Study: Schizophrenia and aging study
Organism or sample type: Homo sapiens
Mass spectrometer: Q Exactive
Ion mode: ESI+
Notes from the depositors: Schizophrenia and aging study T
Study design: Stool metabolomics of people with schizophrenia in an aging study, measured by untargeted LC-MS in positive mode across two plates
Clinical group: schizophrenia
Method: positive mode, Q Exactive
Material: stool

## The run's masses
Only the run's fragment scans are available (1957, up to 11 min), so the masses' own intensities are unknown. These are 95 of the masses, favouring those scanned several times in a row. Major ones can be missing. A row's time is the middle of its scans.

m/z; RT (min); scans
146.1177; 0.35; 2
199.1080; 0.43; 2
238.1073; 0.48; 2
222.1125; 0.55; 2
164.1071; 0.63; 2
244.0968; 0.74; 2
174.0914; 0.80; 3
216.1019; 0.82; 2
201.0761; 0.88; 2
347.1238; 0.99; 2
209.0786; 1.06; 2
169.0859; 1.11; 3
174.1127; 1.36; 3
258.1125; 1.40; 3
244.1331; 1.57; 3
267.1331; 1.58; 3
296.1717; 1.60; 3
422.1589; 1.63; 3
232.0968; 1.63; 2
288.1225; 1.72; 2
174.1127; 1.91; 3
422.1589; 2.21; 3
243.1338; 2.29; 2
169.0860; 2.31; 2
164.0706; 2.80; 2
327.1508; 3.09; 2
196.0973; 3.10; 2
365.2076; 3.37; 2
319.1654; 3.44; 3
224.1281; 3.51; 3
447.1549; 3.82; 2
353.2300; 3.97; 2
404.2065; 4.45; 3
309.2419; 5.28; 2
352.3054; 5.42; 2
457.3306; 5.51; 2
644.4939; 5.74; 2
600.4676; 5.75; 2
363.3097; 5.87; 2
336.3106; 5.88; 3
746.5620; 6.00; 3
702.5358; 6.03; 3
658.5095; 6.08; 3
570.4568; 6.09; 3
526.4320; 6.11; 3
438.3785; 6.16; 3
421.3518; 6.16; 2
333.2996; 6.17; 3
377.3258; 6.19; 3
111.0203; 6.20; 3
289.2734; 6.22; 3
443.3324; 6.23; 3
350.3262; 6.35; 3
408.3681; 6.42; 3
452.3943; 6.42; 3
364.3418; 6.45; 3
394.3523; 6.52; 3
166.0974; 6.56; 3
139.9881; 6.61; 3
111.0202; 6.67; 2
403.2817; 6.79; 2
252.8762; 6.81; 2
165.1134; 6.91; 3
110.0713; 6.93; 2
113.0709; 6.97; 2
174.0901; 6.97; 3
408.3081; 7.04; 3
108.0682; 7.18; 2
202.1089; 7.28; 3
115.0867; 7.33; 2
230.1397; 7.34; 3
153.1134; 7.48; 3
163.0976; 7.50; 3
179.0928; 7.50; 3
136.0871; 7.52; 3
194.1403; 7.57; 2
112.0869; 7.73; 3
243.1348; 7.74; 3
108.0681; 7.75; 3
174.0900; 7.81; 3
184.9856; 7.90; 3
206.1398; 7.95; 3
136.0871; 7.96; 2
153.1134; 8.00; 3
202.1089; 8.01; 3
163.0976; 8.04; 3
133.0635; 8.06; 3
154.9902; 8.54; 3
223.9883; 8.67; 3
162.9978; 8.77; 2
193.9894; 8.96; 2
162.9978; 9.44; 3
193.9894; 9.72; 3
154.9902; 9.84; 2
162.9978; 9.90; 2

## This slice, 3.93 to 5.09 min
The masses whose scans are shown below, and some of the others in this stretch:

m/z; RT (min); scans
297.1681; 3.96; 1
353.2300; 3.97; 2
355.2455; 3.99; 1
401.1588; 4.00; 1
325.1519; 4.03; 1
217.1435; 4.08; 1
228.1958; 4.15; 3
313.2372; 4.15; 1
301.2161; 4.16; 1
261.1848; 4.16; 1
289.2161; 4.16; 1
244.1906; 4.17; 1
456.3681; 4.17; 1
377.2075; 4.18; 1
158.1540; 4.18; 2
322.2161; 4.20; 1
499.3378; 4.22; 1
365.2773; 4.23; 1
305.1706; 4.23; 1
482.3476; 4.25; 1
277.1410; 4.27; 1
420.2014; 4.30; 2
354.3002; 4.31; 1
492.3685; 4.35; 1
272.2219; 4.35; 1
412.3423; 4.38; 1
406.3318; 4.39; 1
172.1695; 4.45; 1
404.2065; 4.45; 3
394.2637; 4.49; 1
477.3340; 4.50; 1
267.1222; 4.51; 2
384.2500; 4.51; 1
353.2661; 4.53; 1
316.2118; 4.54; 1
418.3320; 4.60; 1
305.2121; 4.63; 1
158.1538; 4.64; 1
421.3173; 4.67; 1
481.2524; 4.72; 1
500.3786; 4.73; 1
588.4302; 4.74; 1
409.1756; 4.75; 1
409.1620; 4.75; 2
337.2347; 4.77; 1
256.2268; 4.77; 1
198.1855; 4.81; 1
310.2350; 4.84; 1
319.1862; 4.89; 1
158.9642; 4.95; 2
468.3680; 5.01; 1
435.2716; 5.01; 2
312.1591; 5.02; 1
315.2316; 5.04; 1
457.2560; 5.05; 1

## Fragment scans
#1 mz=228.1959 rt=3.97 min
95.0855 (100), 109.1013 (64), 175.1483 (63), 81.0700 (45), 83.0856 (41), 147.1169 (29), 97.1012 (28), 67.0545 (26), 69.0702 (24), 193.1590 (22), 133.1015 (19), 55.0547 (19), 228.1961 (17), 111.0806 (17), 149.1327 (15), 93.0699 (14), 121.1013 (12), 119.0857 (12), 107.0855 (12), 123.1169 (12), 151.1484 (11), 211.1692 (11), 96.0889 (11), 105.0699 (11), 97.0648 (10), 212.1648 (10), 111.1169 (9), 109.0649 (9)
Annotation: Ion formula C13H26NO2+; adduct and structure open. Class: Fatty Acyls.
Assigned peaks: 228.1961 precursor; 212.1648 C12H22NO2+ (CH4 lost); 211.1692 C13H23O2+ (NH3 lost); 193.1590 C13H21O+ (H2O + NH3 lost); 175.1483 C13H19+ (2 H2O + NH3 lost); 151.1484 C11H19+ (C2H7NO2 lost); 149.1327 C11H17+; 147.1169 C11H15+; 133.1015 C10H13+; 123.1169 C9H15+ (C4H11NO2 lost); 121.1013 C9H13+; 119.0857 C9H11+; 111.1169 C8H15+ (C5H11NO2 lost); 111.0806 C7H11O+ (C6H15NO lost); 109.1013 C8H13+ (C5H13NO2 lost); 109.0649 C7H9O+; 107.0855 C8H11+; 105.0699 C8H9+; 97.1012 C7H13+ (C6H13NO2 lost); 97.0648 C6H9O+ (C7H17NO lost); 95.0855 C7H11+ (C6H15NO2 lost); 93.0699 C7H9+; 83.0856 C6H11+ (C7H15NO2 lost); 81.0700 C6H9+ (C7H17NO2 lost); 69.0702 C5H9+ (C8H17NO2 lost); 67.0545 C5H7+ (C8H19NO2 lost); 55.0547 C4H7+ (C9H19NO2 lost)

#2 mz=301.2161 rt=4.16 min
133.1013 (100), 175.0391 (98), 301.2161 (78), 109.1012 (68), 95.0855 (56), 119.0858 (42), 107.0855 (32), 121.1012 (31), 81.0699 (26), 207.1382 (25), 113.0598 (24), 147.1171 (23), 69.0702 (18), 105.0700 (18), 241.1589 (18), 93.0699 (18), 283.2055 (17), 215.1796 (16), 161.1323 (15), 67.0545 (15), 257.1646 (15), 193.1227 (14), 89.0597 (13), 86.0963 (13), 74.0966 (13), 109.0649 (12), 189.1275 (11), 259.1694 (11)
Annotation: Precursor loses H2O to 283.2055, C3H6 to 259.1694. By mass alone: 161.1323 C12H17+, 147.1171 C11H15+, 133.1013 C10H13+, 121.1012 C9H13+, 119.0858 C9H11+, 113.0598 C6H9O2+, 109.1012 C8H13+, 109.0649 C7H9O+, 107.0855 C8H11+, 105.0700 C8H9+, 95.0855 C7H11+, 93.0699 C7H9+, 89.0597 C4H9O2+, 86.0963 C5H12N+, 81.0699 C6H9+, 74.0966 C4H12N+, 69.0702 C5H9+, 67.0545 C5H7+.

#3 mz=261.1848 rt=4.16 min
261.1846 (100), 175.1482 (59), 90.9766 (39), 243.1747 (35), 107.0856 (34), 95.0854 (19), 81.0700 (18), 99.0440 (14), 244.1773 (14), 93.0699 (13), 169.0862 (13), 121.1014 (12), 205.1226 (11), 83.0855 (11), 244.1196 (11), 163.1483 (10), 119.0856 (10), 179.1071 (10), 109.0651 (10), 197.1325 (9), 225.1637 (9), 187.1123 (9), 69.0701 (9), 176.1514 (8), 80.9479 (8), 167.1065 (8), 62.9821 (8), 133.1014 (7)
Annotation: Ion C17H25O2+, likely [M+H]+ of C17H24O2; structure open.
Assigned peaks: 261.1846 precursor; 243.1747 C17H23O+ (H2O lost); 225.1637 C17H21+ (2 H2O lost); 205.1226 C13H17O2+ (C4H8 lost); 197.1325 C15H17+; 187.1123 C13H15O+ (C4H10O lost); 179.1071 C11H15O2+ (C6H10 lost); 175.1482 C13H19+ (C4H6O2 lost); 167.1065 C10H15O2+ (C7H10 lost); 163.1483 C12H19+ (C5H6O2 lost); 133.1014 C10H13+ (C7H12O2 lost); 121.1014 C9H13+ (C8H12O2 lost); 119.0856 C9H11+ (C8H14O2 lost); 109.0651 C7H9O+ (C10H16O lost); 107.0856 C8H11+ (C9H14O2 lost); 99.0440 C5H7O2+ (C12H18 lost); 95.0854 C7H11+ (C10H14O2 lost); 93.0699 C7H9+ (C10H16O2 lost); 83.0855 C6H11+ (C11H14O2 lost); 81.0700 C6H9+ (C11H16O2 lost); 69.0701 C5H9+ (C12H16O2 lost)
Ranked candidates for C17H24O2 [M+H]+: C=C1CCCC2(C)CC3OC(=O)C4(CC4C)C3CC12 10%; CC1CCC2C(C=CC(C)C2C=CC=CC(=O)O)C1 (in silico) 4%; something else 86%

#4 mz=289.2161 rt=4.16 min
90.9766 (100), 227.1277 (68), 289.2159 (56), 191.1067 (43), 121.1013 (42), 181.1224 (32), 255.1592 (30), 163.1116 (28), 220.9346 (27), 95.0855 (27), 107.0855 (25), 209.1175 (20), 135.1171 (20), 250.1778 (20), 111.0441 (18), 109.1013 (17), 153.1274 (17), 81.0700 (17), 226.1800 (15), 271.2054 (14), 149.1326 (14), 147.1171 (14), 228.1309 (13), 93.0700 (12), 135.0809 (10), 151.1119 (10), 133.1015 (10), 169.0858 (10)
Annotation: Ion formula C19H29O2+; adduct and structure open.
Assigned peaks: 289.2159 precursor; 271.2054 C19H27O+ (H2O lost); 191.1067 C12H15O2+ (C7H14 lost); 181.1224 C11H17O2+ (C8H12 lost); 163.1116 C11H15O+ (C8H14O lost); 153.1274 C10H17O+ (C9H12O lost); 151.1119 C10H15O+ (C9H14O lost); 149.1326 C11H17+ (C8H12O2 lost); 147.1171 C11H15+ (C8H14O2 lost); 135.1171 C10H15+ (C9H14O2 lost); 135.0809 C9H11O+ (C10H18O lost); 133.1015 C10H13+ (C9H16O2 lost); 121.1013 C9H13+ (C10H16O2 lost); 111.0441 C6H7O2+ (C13H22 lost); 109.1013 C8H13+ (C11H16O2 lost); 107.0855 C8H11+ (C11H18O2 lost); 95.0855 C7H11+ (C12H18O2 lost); 93.0700 C7H9+ (C12H20O2 lost); 81.0700 C6H9+

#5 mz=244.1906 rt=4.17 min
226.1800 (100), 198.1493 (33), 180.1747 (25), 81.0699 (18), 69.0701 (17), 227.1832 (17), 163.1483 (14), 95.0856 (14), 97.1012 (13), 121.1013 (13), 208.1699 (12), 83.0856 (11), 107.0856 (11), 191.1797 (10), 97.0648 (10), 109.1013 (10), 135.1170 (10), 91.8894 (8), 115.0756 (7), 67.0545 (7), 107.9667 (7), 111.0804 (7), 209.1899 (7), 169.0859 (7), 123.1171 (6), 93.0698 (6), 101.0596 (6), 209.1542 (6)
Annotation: Ion C13H26NO3+, likely [M+H]+ of C13H25NO3; structure open.
Assigned peaks: 226.1800 C13H24NO2+ (H2O lost); 209.1542 C13H21O2+ (H2O + NH3 lost); 208.1699 C13H22NO+ (2 H2O lost); 198.1493 C11H20NO2+ (C2H6O lost); 180.1747 C12H22N+ (CH2O2 + H2O lost); 163.1483 C12H19+; 135.1170 C10H15+; 123.1171 C9H15+ (C4H11NO3 lost); 121.1013 C9H13+; 115.0756 C6H11O2+ (C7H15NO lost); 111.0804 C7H11O+ (C6H15NO2 lost); 109.1013 C8H13+ (C5H13NO3 lost); 107.0856 C8H11+; 101.0596 C5H9O2+ (C8H17NO lost); 97.1012 C7H13+ (C6H13NO3 lost); 97.0648 C6H9O+ (C7H17NO2 lost); 95.0856 C7H11+ (C6H15NO3 lost); 93.0698 C7H9+; 83.0856 C6H11+ (C7H15NO3 lost); 81.0699 C6H9+ (C7H17NO3 lost); 69.0701 C5H9+ (C8H17NO3 lost); 67.0545 C5H7+ (C8H19NO3 lost)
Ranked candidates for C13H25NO3 [M+H]+: 13-amino-13-oxotridecanoic acid, NC(=O)CCCCCCCCCCCC(=O)O (in silico) 21%; something else 79%

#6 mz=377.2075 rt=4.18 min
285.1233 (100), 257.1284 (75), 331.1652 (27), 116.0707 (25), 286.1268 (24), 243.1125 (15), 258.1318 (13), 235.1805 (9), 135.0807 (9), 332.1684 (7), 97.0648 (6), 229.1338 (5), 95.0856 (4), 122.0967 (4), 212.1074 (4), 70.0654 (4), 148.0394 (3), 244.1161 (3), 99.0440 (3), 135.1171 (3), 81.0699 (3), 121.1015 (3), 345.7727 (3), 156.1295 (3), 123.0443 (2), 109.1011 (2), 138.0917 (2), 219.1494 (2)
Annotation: Precursor loses C2H6O to 331.1652. By mass alone: 135.0807 C9H11O+, 116.0707 C5H10NO2+, 97.0648 C6H9O+.

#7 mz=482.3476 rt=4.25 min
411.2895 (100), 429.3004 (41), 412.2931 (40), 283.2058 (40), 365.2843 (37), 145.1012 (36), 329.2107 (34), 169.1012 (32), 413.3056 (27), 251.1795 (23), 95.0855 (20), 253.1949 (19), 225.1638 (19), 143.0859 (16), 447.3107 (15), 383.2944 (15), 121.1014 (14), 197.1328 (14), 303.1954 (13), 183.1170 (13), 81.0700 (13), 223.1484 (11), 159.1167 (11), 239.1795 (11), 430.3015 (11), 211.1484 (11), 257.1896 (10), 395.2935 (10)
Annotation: Ion C27H48NO6+, likely [M+NH4]+ of C27H44O6; structure open. This scan alone may not settle the call.
Assigned peaks: 447.3107 C27H43O5+ (H2O + NH3 lost); 429.3004 C27H41O4+ (2 H2O + NH3 lost); 411.2895 C27H39O3+; 383.2944 C26H39O2+; 365.2843 C26H37O+; 257.1896 C18H25O+; 253.1949 C19H25+; 251.1795 C19H23+; 239.1795 C18H23+; 225.1638 C17H21+; 223.1484 C17H19+; 211.1484 C16H19+; 197.1328 C15H17+; 183.1170 C14H15+; 169.1012 C13H13+; 159.1167 C12H15+; 145.1012 C11H13+; 143.0859 C11H11+; 121.1014 C9H13+; 95.0855 C7H11+; 81.0700 C6H9+

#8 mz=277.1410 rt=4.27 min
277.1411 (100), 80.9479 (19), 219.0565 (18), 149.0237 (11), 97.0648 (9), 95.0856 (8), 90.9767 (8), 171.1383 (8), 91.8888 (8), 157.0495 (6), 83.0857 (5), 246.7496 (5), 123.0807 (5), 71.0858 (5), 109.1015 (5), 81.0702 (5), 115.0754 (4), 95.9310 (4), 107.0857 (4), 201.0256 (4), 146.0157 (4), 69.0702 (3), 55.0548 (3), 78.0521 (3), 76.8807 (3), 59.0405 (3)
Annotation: Ion formula C14H22NaO4+; adduct and structure open. Another ion of the same compound would help confirm this.

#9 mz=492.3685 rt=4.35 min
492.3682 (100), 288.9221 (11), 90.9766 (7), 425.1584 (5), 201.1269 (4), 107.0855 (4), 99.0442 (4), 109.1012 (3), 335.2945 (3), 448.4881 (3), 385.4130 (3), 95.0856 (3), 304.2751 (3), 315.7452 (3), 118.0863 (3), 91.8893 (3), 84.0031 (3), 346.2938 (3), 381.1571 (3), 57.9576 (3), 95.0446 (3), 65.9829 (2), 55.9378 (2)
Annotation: By mass alone: 118.0863 C5H12NO2+, 109.1012 C8H13+, 107.0855 C8H11+, 99.0442 C5H7O2+, 95.0856 C7H11+.

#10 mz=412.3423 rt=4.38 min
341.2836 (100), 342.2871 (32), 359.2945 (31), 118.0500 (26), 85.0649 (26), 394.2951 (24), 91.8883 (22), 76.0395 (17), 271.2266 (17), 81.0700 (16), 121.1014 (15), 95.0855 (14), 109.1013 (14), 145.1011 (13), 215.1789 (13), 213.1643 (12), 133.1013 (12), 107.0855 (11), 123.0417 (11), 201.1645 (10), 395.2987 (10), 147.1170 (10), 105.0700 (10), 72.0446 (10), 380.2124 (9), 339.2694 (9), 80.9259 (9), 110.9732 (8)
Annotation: Ion formula probably C24H46NO4+.
Assigned peaks: 359.2945 C24H39O2+ (2 H2O + NH3 lost); 341.2836 C24H37O+; 271.2266 C16H31O3+ (C8H15NO lost); 215.1789 C16H23+; 213.1643 C16H21+; 201.1645 C15H21+; 147.1170 C11H15+; 145.1011 C11H13+; 133.1013 C10H13+; 121.1014 C9H13+; 109.1013 C8H13+; 107.0855 C8H11+; 105.0700 C8H9+; 95.0855 C7H11+; 85.0649 C5H9O+; 81.0700 C6H9+

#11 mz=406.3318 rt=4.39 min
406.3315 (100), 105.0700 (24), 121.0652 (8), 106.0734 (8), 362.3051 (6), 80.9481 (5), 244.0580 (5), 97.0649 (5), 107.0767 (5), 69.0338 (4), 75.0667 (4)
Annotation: Ion C25H44NO3+, likely [M+H]+ of C25H43NO3; structure open.
Assigned peaks: 406.3315 precursor; 362.3051 C23H40NO2+ (C2H4O lost); 121.0652 C8H9O+; 105.0700 C8H9+; 97.0649 C6H9O+; 69.0338 C4H5O+
Ranked candidates for C25H43NO3 [M+H]+: Minaxolone, CCOC1CC2(C)C(CCC3C4CCC(C(C)=O)C4(C)CC(N(C)C)C32)CC1O 43%; something else 57%

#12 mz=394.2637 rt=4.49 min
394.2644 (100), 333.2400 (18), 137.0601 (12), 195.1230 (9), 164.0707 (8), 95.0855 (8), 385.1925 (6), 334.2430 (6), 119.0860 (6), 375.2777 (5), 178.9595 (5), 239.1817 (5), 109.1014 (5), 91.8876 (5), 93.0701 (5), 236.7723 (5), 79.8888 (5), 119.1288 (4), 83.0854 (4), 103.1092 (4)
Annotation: Ion C21H38NaO5+, likely [M+Na]+ of C21H38O5; structure open. What was isolated is the M+1 isotope of that ion.

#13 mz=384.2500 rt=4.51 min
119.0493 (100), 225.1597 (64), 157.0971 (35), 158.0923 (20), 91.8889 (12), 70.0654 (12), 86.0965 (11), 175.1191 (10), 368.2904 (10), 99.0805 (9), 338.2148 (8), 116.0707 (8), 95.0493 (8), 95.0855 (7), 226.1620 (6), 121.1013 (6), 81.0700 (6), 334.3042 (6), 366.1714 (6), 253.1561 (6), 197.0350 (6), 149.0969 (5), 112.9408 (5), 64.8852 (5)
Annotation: By mass alone: 158.0923 C6H12N3O2+, 157.0971 C7H13N2O2+, 121.1013 C9H13+, 116.0707 C5H10NO2+, 99.0805 C6H11O+, 95.0855 C7H11+, 95.0493 C6H7O+, 86.0965 C5H12N+, 81.0700 C6H9+, 70.0654 C4H8N+.

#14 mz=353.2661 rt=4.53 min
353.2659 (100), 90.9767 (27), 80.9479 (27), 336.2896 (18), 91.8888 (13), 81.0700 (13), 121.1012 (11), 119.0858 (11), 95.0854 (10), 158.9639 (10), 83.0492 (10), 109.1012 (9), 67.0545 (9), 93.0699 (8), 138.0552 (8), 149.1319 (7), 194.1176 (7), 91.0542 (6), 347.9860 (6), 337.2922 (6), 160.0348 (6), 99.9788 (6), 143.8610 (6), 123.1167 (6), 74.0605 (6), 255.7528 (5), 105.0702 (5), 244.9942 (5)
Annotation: By mass alone: 138.0552 C7H8NO2+, 123.1167 C9H15+, 121.1012 C9H13+, 119.0858 C9H11+, 109.1012 C8H13+, 105.0702 C8H9+, 95.0854 C7H11+, 93.0699 C7H9+, 91.0542 C7H7+, 83.0492 C5H7O+, 81.0700 C6H9+, 74.0605 C3H8NO+, 67.0545 C5H7+. Often a marker: 91.0542 (benzyl or tropylium); isomers are possible.

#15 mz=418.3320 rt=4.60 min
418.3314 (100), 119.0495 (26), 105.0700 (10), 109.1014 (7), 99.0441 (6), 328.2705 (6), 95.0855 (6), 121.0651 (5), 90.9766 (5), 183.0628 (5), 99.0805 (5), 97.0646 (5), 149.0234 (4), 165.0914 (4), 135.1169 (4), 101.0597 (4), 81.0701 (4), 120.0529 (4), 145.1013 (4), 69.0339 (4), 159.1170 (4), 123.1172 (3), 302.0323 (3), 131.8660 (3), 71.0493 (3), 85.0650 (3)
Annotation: Ion formula probably C26H44NO3+.
Assigned peaks: 418.3314 precursor; 165.0914 C10H13O2+; 159.1170 C12H15+; 149.0234 C8H5O3+; 145.1013 C11H13+; 135.1169 C10H15+; 123.1172 C9H15+; 121.0651 C8H9O+; 119.0495 C8H7O+; 109.1014 C8H13+; 105.0700 C8H9+; 101.0597 C5H9O2+; 99.0805 C6H11O+; 99.0441 C5H7O2+; 97.0646 C6H9O+; 95.0855 C7H11+; 85.0650 C5H9O+; 81.0701 C6H9+; 71.0493 C4H7O+; 69.0339 C4H5O+

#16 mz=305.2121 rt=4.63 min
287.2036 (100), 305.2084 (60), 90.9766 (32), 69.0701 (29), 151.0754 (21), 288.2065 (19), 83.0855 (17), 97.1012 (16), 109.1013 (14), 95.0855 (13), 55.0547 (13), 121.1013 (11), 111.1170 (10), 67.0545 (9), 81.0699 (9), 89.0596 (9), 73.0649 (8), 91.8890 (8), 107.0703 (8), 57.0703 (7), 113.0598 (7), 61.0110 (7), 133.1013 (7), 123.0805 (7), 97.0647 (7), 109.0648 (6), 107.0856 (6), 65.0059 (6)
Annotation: By mass alone: 133.1013 C10H13+, 123.0805 C8H11O+, 121.1013 C9H13+, 113.0598 C6H9O2+, 111.1170 C8H15+, 109.1013 C8H13+, 109.0648 C7H9O+, 107.0856 C8H11+, 107.0703 C4H11O3+, 97.1012 C7H13+, 97.0647 C6H9O+, 95.0855 C7H11+, 89.0596 C4H9O2+, 83.0855 C6H11+, 81.0699 C6H9+, 73.0649 C4H9O+, 69.0701 C5H9+, 67.0545 C5H7+, 57.0703 C4H9+, 55.0547 C4H7+.

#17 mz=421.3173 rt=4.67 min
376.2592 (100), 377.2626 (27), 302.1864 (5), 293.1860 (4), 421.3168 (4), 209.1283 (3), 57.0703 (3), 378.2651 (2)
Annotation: Tentative formulas, best first: C23H41N4O3+ 0.41. Precursor loses C2H7N to 376.2592.

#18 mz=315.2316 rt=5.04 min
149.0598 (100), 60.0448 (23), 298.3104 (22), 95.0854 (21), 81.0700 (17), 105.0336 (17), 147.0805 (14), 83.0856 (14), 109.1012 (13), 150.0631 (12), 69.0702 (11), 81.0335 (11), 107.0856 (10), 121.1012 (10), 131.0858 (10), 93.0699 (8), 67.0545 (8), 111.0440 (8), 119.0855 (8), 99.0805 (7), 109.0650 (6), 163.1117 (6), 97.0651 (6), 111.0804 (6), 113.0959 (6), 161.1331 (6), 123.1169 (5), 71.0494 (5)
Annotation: Ion C21H31O2+, likely [M+H]+ of C21H30O2; structure open.
Assigned peaks: 163.1117 C11H15O+ (C10H16O lost); 161.1331 C12H17+ (C9H14O2 lost); 149.0598 C9H9O2+ (C12H22 lost); 147.0805 C10H11O+ (C11H20O lost); 131.0858 C10H11+ (C11H20O2 lost); 123.1169 C9H15+ (C12H16O2 lost); 121.1012 C9H13+ (C12H18O2 lost); 119.0855 C9H11+ (C12H20O2 lost); 113.0959 C7H13O+; 111.0804 C7H11O+; 111.0440 C6H7O2+; 109.1012 C8H13+; 109.0650 C7H9O+; 107.0856 C8H11+; 105.0336 C7H5O+; 99.0805 C6H11O+; 97.0651 C6H9O+; 95.0854 C7H11+; 93.0699 C7H9+; 83.0856 C6H11+; 81.0700 C6H9+; 81.0335 C5H5O+; 71.0494 C4H7O+; 69.0702 C5H9+; 67.0545 C5H7+

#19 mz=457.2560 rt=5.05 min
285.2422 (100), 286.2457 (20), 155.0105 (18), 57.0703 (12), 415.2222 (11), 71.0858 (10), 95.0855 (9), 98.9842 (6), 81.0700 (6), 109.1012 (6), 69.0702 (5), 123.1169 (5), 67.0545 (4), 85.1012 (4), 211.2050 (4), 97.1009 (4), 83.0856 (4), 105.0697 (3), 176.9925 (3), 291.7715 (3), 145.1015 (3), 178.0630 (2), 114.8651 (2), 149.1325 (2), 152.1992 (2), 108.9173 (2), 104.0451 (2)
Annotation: Tentatively the lipid LPG 14:0 (C20H41O9P, [M+H]+).
Assigned peaks: 285.2422 C17H33O3+ (C3H9O6P lost); 155.0105 C3H8O5P+; 123.1169 C9H15+; 109.1012 C8H13+; 98.9842 H4O4P+; 95.0855 C7H11+; 81.0700 C6H9+; 71.0858 C5H11+; 69.0702 C5H9+; 67.0545 C5H7+; 57.0703 C4H9+

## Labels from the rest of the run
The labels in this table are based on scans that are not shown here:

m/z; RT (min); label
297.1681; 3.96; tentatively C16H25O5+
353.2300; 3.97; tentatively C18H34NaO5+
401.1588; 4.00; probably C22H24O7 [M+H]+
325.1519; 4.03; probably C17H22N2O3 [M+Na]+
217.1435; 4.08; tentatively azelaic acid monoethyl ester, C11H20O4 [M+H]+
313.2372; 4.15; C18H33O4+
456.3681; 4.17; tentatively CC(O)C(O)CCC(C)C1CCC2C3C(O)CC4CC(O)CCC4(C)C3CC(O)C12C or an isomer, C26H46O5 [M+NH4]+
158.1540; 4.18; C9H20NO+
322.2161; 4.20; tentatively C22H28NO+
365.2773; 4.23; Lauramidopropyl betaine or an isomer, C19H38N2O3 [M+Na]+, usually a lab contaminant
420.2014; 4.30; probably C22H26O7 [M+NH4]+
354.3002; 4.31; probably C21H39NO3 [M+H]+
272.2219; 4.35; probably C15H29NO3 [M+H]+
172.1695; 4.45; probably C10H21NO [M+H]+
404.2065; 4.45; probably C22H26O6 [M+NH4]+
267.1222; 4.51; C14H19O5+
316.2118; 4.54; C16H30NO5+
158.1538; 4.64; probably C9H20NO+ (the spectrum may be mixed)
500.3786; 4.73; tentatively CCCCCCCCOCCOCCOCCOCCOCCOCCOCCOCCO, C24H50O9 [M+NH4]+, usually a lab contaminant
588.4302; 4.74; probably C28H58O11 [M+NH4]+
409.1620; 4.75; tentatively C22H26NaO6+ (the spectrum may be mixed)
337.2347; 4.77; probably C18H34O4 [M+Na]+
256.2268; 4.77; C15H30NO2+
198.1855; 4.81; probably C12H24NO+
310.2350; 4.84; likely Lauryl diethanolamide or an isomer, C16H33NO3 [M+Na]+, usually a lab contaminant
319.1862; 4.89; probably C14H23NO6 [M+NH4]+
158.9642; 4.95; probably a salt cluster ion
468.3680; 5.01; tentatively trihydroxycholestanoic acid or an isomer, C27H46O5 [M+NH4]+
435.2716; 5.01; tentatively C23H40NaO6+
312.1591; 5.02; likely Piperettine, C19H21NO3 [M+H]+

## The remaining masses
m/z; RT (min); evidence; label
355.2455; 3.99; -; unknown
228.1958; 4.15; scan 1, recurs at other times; C13H26NO2+ (perhaps background, or a peak's tail)
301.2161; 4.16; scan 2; unknown
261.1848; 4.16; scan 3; probably C17H24O2 [M+H]+
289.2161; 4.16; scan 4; C19H29O2+
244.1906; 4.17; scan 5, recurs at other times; probably C13H25NO3 [M+H]+ (perhaps background, or a peak's tail)
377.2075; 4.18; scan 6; unknown
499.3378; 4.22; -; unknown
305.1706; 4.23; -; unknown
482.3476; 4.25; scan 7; probably C27H44O6 [M+NH4]+
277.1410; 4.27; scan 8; probably C14H22NaO4+
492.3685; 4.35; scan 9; unknown
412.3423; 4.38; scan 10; tentatively C24H46NO4+
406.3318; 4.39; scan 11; probably C25H43NO3 [M+H]+
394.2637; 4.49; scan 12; perhaps an isotope peak of C21H38NaO5+
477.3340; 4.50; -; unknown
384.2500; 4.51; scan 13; unknown
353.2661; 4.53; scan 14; unknown
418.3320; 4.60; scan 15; tentatively C26H44NO3+
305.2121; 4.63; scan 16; unknown
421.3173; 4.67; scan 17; unknown
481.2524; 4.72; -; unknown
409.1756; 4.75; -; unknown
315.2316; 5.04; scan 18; probably C21H30O2 [M+H]+
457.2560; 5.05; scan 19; tentatively LPG 14:0, C20H41O9P [M+H]+